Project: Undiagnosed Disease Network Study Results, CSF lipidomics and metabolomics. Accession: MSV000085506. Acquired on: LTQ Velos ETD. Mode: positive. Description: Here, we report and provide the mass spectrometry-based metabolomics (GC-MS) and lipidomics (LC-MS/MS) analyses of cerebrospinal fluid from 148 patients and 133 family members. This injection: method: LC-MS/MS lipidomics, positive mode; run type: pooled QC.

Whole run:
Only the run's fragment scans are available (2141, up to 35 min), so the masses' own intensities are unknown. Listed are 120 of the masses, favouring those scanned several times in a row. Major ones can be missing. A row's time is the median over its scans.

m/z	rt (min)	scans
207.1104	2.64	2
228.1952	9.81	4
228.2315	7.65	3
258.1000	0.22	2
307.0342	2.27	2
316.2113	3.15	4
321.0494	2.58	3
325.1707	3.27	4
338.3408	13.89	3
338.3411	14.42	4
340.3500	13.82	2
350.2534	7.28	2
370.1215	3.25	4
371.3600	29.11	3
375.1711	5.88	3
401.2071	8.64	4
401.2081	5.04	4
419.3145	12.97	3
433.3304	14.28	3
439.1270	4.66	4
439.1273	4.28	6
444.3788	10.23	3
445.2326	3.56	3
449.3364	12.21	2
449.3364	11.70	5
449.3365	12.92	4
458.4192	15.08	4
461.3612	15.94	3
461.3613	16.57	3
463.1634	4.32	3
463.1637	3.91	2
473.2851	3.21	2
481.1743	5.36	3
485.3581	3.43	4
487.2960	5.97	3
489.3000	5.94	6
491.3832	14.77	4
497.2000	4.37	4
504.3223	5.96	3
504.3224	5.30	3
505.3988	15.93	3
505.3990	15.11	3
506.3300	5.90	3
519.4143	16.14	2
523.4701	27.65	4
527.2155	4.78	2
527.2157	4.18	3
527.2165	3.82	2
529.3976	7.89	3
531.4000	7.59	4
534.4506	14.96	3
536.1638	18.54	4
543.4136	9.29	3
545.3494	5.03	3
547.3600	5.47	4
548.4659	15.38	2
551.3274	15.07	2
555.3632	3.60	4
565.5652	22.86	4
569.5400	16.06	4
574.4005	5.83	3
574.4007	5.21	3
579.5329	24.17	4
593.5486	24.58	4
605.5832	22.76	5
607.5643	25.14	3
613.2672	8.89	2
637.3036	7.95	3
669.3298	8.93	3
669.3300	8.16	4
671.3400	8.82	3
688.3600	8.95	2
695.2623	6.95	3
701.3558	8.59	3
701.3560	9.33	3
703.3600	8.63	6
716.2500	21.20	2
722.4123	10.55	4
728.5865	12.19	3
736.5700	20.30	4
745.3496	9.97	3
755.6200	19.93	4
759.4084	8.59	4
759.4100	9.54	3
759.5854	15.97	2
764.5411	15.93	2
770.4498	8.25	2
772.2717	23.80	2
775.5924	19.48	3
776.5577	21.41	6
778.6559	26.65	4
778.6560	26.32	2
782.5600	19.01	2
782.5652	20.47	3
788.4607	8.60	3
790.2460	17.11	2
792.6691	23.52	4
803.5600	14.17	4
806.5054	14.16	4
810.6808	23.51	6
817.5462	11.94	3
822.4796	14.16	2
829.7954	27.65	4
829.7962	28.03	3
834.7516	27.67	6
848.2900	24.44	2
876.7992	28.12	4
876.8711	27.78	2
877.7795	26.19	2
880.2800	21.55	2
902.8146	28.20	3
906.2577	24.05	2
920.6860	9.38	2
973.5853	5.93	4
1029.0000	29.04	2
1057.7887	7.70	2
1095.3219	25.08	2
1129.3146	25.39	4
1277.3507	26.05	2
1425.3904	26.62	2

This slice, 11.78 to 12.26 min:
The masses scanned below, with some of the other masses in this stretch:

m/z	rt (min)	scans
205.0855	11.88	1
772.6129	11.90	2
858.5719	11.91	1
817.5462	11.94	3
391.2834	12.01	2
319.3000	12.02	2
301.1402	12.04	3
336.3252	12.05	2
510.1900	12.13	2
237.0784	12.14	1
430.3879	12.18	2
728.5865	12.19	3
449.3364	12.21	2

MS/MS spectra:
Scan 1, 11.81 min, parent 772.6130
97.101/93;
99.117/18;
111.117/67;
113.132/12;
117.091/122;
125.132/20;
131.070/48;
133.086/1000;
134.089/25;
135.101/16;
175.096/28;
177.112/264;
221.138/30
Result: Tentatively CCCCCCCCCCCCCCCCCCOCCOCCOCCOCCOCCOCCOCCOCCOCCOCCOCCO or a related isomer (C40H82O12, [M+NH4]+). Confidence 0.60. Class: Organooxygen compounds.
Annotated peaks:
- 97.101 C7H13+
- 111.117 C8H15+
- 117.091 C6H13O2+
- 131.070 C6H11O3+
- 133.086 C6H13O3+
- 177.112 C8H17O4+

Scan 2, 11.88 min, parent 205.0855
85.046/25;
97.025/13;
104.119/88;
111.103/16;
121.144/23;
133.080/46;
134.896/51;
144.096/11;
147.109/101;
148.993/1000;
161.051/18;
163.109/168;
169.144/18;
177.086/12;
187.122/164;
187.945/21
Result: Ion formula probably C12H13O3+. This scan alone may not settle the call. Some main peaks are unassigned, so the spectrum may be mixed.

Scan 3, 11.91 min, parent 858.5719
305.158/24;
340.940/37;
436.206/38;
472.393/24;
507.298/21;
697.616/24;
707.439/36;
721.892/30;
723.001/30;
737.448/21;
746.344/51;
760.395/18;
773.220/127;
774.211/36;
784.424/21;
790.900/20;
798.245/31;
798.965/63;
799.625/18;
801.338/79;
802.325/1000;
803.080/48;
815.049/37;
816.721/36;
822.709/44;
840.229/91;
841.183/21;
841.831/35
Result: Ion formula probably C50H76N5O7+. Another ion of the same compound would help confirm this. Some main peaks are unassigned, so the spectrum may be mixed.

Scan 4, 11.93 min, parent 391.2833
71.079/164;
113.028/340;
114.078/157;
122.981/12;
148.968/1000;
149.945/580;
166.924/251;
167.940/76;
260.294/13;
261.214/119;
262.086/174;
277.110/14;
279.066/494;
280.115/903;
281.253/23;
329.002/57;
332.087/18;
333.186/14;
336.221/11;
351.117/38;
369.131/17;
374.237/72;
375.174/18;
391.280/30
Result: Ion formula probably C24H39O4+. This scan alone may not settle the call. Some main peaks are unassigned, so the spectrum may be mixed.

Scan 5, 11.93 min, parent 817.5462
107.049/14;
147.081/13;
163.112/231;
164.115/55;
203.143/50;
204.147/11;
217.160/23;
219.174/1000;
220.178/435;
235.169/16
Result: Likely formula C48H69N3O7 ([M+NH4]+, ion C48H73N4O7+). Confidence 0.73.
Annotated peaks:
- 163.112 C11H15O+
- 203.143 C14H19O+
- 219.174 C15H23O+
Structure candidates for C48H69N3O7 [M+NH4]+, most likely first:
- CC(C)(C)c1cc(Cn2c(=O)n(Cc3cc(C(C)(C)C)c(O)c(C(C)(C)C)c3)c(=O)n(Cc3cc(C(C)(C)C)c(O)c(C(C)(C)CO)c3)c2=O)cc(C(C)(C)C)c1O (in silico) (0.06)
- CC(C)(C)c1cc(Cn2c(=O)n(Cc3cc(C(C)(C)C)c(O)c(C(C)(C)C)c3)c(=O)n(C(O)c3cc(C(C)(C)C)c(O)c(C(C)(C)C)c3)c2=O)cc(C(C)(C)C)c1O (in silico) (0.06)
- none of these (0.88)

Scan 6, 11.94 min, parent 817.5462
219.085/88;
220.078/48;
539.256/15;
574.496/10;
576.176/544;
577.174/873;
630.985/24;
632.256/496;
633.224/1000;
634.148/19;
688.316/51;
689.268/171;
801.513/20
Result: Ion formula probably C48H73N4O7+. This scan alone may not settle the call. Some main peaks are unassigned, so the spectrum may be mixed.

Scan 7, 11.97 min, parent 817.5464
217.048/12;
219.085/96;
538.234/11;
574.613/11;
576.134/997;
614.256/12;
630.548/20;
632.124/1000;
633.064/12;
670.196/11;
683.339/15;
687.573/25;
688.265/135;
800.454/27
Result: Ion formula probably C48H73N4O7+. This scan alone may not settle the call. Some main peaks are unassigned, so the spectrum may be mixed.

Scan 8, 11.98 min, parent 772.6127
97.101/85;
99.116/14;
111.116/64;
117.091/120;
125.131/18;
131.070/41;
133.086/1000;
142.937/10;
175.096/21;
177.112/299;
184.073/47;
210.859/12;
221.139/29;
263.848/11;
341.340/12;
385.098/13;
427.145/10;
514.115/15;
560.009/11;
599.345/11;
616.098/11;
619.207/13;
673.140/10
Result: Tentatively CCCCCCCCCCCCCCCCCCOCCOCCOCCOCCOCCOCCOCCOCCOCCOCCOCCO or a related isomer (C40H82O12, [M+NH4]+). Confidence 0.60. Class: Organooxygen compounds.
Annotated peaks:
- 97.101 C7H13+
- 111.116 C8H15+
- 117.091 C6H13O2+
- 131.070 C6H11O3+
- 133.086 C6H13O3+
- 177.112 C8H17O4+

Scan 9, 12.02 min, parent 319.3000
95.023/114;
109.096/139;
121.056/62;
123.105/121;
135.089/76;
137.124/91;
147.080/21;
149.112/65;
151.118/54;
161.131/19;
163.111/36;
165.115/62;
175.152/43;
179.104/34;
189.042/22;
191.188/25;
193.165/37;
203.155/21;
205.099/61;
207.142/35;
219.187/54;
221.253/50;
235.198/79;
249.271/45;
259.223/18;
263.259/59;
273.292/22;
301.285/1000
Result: Ion formula C22H39O+; adduct and structure open. This scan alone may not settle the call.

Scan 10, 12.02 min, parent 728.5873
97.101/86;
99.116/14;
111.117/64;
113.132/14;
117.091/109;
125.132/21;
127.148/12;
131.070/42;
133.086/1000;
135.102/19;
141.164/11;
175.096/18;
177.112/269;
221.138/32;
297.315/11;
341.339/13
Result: Tentatively CCCCCCCCCCCCCCCCCCOCCOCCOCCOCCOCCOCCOCCOCCOCCOCCO or a related isomer (C38H78O11, [M+NH4]+). Confidence 0.63. Class: Organooxygen compounds.
Annotated peaks:
- 97.101 C7H13+
- 111.117 C8H15+
- 117.091 C6H13O2+
- 131.070 C6H11O3+

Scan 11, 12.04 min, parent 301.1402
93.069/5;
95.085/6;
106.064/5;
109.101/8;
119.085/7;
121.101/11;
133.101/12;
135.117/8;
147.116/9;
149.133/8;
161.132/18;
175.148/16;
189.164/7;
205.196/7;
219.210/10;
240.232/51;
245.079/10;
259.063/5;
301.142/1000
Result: Ion formula probably C16H22NaO4+. Confidence 0.55.
Annotated peaks:
- 93.069 C7H9+
- 95.085 C7H11+
- 109.101 C8H13+
- 119.085 C9H11+
- 121.101 C9H13+
- 133.101 C10H13+
- 135.117 C10H15+
- 147.116 C11H15+
- 149.133 C11H17+
- 161.132 C12H17+
- 175.148 C13H19+
- 189.164 C14H21+
- 245.079 C12H14NaO4+ (loss of C4H8)
- 301.142 precursor

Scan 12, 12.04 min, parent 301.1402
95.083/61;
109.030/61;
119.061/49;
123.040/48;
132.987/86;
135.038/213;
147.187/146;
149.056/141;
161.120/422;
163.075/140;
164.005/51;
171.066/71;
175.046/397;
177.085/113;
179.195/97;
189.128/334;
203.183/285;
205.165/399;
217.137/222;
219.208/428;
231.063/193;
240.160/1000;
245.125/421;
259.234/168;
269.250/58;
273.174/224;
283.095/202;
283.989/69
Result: Ion formula probably C16H22NaO4+.

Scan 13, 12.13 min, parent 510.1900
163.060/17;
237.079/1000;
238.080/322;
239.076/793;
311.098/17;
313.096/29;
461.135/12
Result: Candidate ion formulas, none certain: C23H32N3O8S+ 0.10.

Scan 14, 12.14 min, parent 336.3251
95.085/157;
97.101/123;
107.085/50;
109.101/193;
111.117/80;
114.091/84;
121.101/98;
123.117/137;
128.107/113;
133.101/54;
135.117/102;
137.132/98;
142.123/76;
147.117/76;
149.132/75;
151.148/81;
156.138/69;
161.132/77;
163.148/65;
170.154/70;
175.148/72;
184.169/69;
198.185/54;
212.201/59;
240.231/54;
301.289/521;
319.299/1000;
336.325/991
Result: Ion formula C22H42NO+; adduct and structure open. Confidence 0.99.
Annotated peaks:
- 95.085 C7H11+
- 97.101 C7H13+
- 107.085 C8H11+
- 109.101 C8H13+
- 111.117 C8H15+
- 114.091 C6H12NO+
- 121.101 C9H13+
- 123.117 C9H15+
- 128.107 C7H14NO+
- 133.101 C10H13+
- 135.117 C10H15+
- 137.132 C10H17+
- 142.123 C8H16NO+
- 147.117 C11H15+
- 149.132 C11H17+
- 151.148 C11H19+
- 156.138 C9H18NO+
- 161.132 C12H17+
- 163.148 C12H19+
- 170.154 C10H20NO+
- 175.148 C13H19+
- 184.169 C11H22NO+
- 198.185 C12H24NO+
- 212.201 C13H26NO+
- 240.231 C15H30NO+ (loss of C7H12)
- 301.289 C22H37+ (loss of H2O + NH3)
- 319.299 C22H39O+ (loss of NH3)
- 336.325 precursor

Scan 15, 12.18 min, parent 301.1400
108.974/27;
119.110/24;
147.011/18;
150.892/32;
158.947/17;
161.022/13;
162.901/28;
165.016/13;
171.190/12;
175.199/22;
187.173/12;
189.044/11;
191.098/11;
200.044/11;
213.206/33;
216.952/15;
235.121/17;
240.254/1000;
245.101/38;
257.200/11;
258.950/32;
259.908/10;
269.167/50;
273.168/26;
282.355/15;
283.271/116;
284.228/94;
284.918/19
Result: Ion formula C16H22NaO4+; adduct and structure open. This scan alone may not settle the call.

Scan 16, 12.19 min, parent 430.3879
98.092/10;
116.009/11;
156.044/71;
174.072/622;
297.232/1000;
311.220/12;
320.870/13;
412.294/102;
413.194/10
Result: Ion formula C25H52NO4+; adduct and structure open. This scan alone may not settle the call. Some main peaks are unassigned, so the spectrum may be mixed.

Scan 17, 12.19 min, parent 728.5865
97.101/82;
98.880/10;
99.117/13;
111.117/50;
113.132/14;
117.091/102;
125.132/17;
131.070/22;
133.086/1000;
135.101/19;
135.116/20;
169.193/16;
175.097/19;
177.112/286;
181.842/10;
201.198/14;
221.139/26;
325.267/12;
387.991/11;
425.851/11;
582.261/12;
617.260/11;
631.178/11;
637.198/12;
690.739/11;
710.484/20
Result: Tentatively CCCCCCCCCCCCCCCCCCOCCOCCOCCOCCOCCOCCOCCOCCOCCOCCO or a related isomer (C38H78O11, [M+NH4]+). Confidence 0.63. Class: Organooxygen compounds.
Annotated peaks:
- 97.101 C7H13+
- 111.117 C8H15+
- 117.091 C6H13O2+

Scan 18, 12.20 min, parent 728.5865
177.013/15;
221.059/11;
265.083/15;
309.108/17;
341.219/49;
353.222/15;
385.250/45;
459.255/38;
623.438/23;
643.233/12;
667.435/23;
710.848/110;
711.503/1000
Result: Ion formula C38H82NO11+; adduct and structure open. This scan alone may not settle the call. Some main peaks are unassigned, so the spectrum may be mixed.

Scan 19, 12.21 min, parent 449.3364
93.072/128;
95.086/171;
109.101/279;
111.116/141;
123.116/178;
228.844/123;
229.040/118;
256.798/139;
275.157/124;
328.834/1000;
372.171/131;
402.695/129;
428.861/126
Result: Ion formula C26H45N2O4+; adduct and structure open. This scan alone may not settle the call.

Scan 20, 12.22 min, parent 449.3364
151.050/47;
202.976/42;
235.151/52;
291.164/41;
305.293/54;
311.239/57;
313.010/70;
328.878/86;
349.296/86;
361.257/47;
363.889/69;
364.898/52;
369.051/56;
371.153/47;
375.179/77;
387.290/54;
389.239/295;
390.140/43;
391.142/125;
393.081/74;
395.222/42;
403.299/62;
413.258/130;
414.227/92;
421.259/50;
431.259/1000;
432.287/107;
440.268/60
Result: Ion formula C26H45N2O4+; adduct and structure open. This scan alone may not settle the call. Some main peaks are unassigned, so the spectrum may be mixed.

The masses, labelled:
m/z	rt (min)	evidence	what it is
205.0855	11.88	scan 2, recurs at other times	tentatively C12H13O3+ (the spectrum may be mixed) (perhaps background, or a peak's tail)
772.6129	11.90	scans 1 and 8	tentatively CCCCCCCCCCCCCCCCCCOCCOCCOCCOCCOCCOCCOCCOCCOCCOCCOCCO or an isomer, C40H82O12 [M+NH4]+, usually a lab contaminant
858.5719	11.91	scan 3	tentatively C50H76N5O7+ (the spectrum may be mixed)
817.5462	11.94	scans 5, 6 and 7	probably C48H69N3O7 [M+NH4]+
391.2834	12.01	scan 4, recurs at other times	tentatively C24H39O4+ (the spectrum may be mixed) (perhaps background, or a peak's tail)
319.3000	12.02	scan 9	probably C22H39O+
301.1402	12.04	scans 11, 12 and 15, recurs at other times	tentatively C16H22NaO4+ (perhaps background, or a peak's tail)
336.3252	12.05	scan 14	C22H42NO+
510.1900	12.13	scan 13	unlabelled
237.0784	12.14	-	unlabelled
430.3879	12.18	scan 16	probably C25H52NO4+ (the spectrum may be mixed)
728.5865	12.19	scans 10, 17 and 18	tentatively CCCCCCCCCCCCCCCCCCOCCOCCOCCOCCOCCOCCOCCOCCOCCOCCO or an isomer, C38H78O11 [M+NH4]+, usually a lab contaminant
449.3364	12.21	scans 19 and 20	probably C26H45N2O4+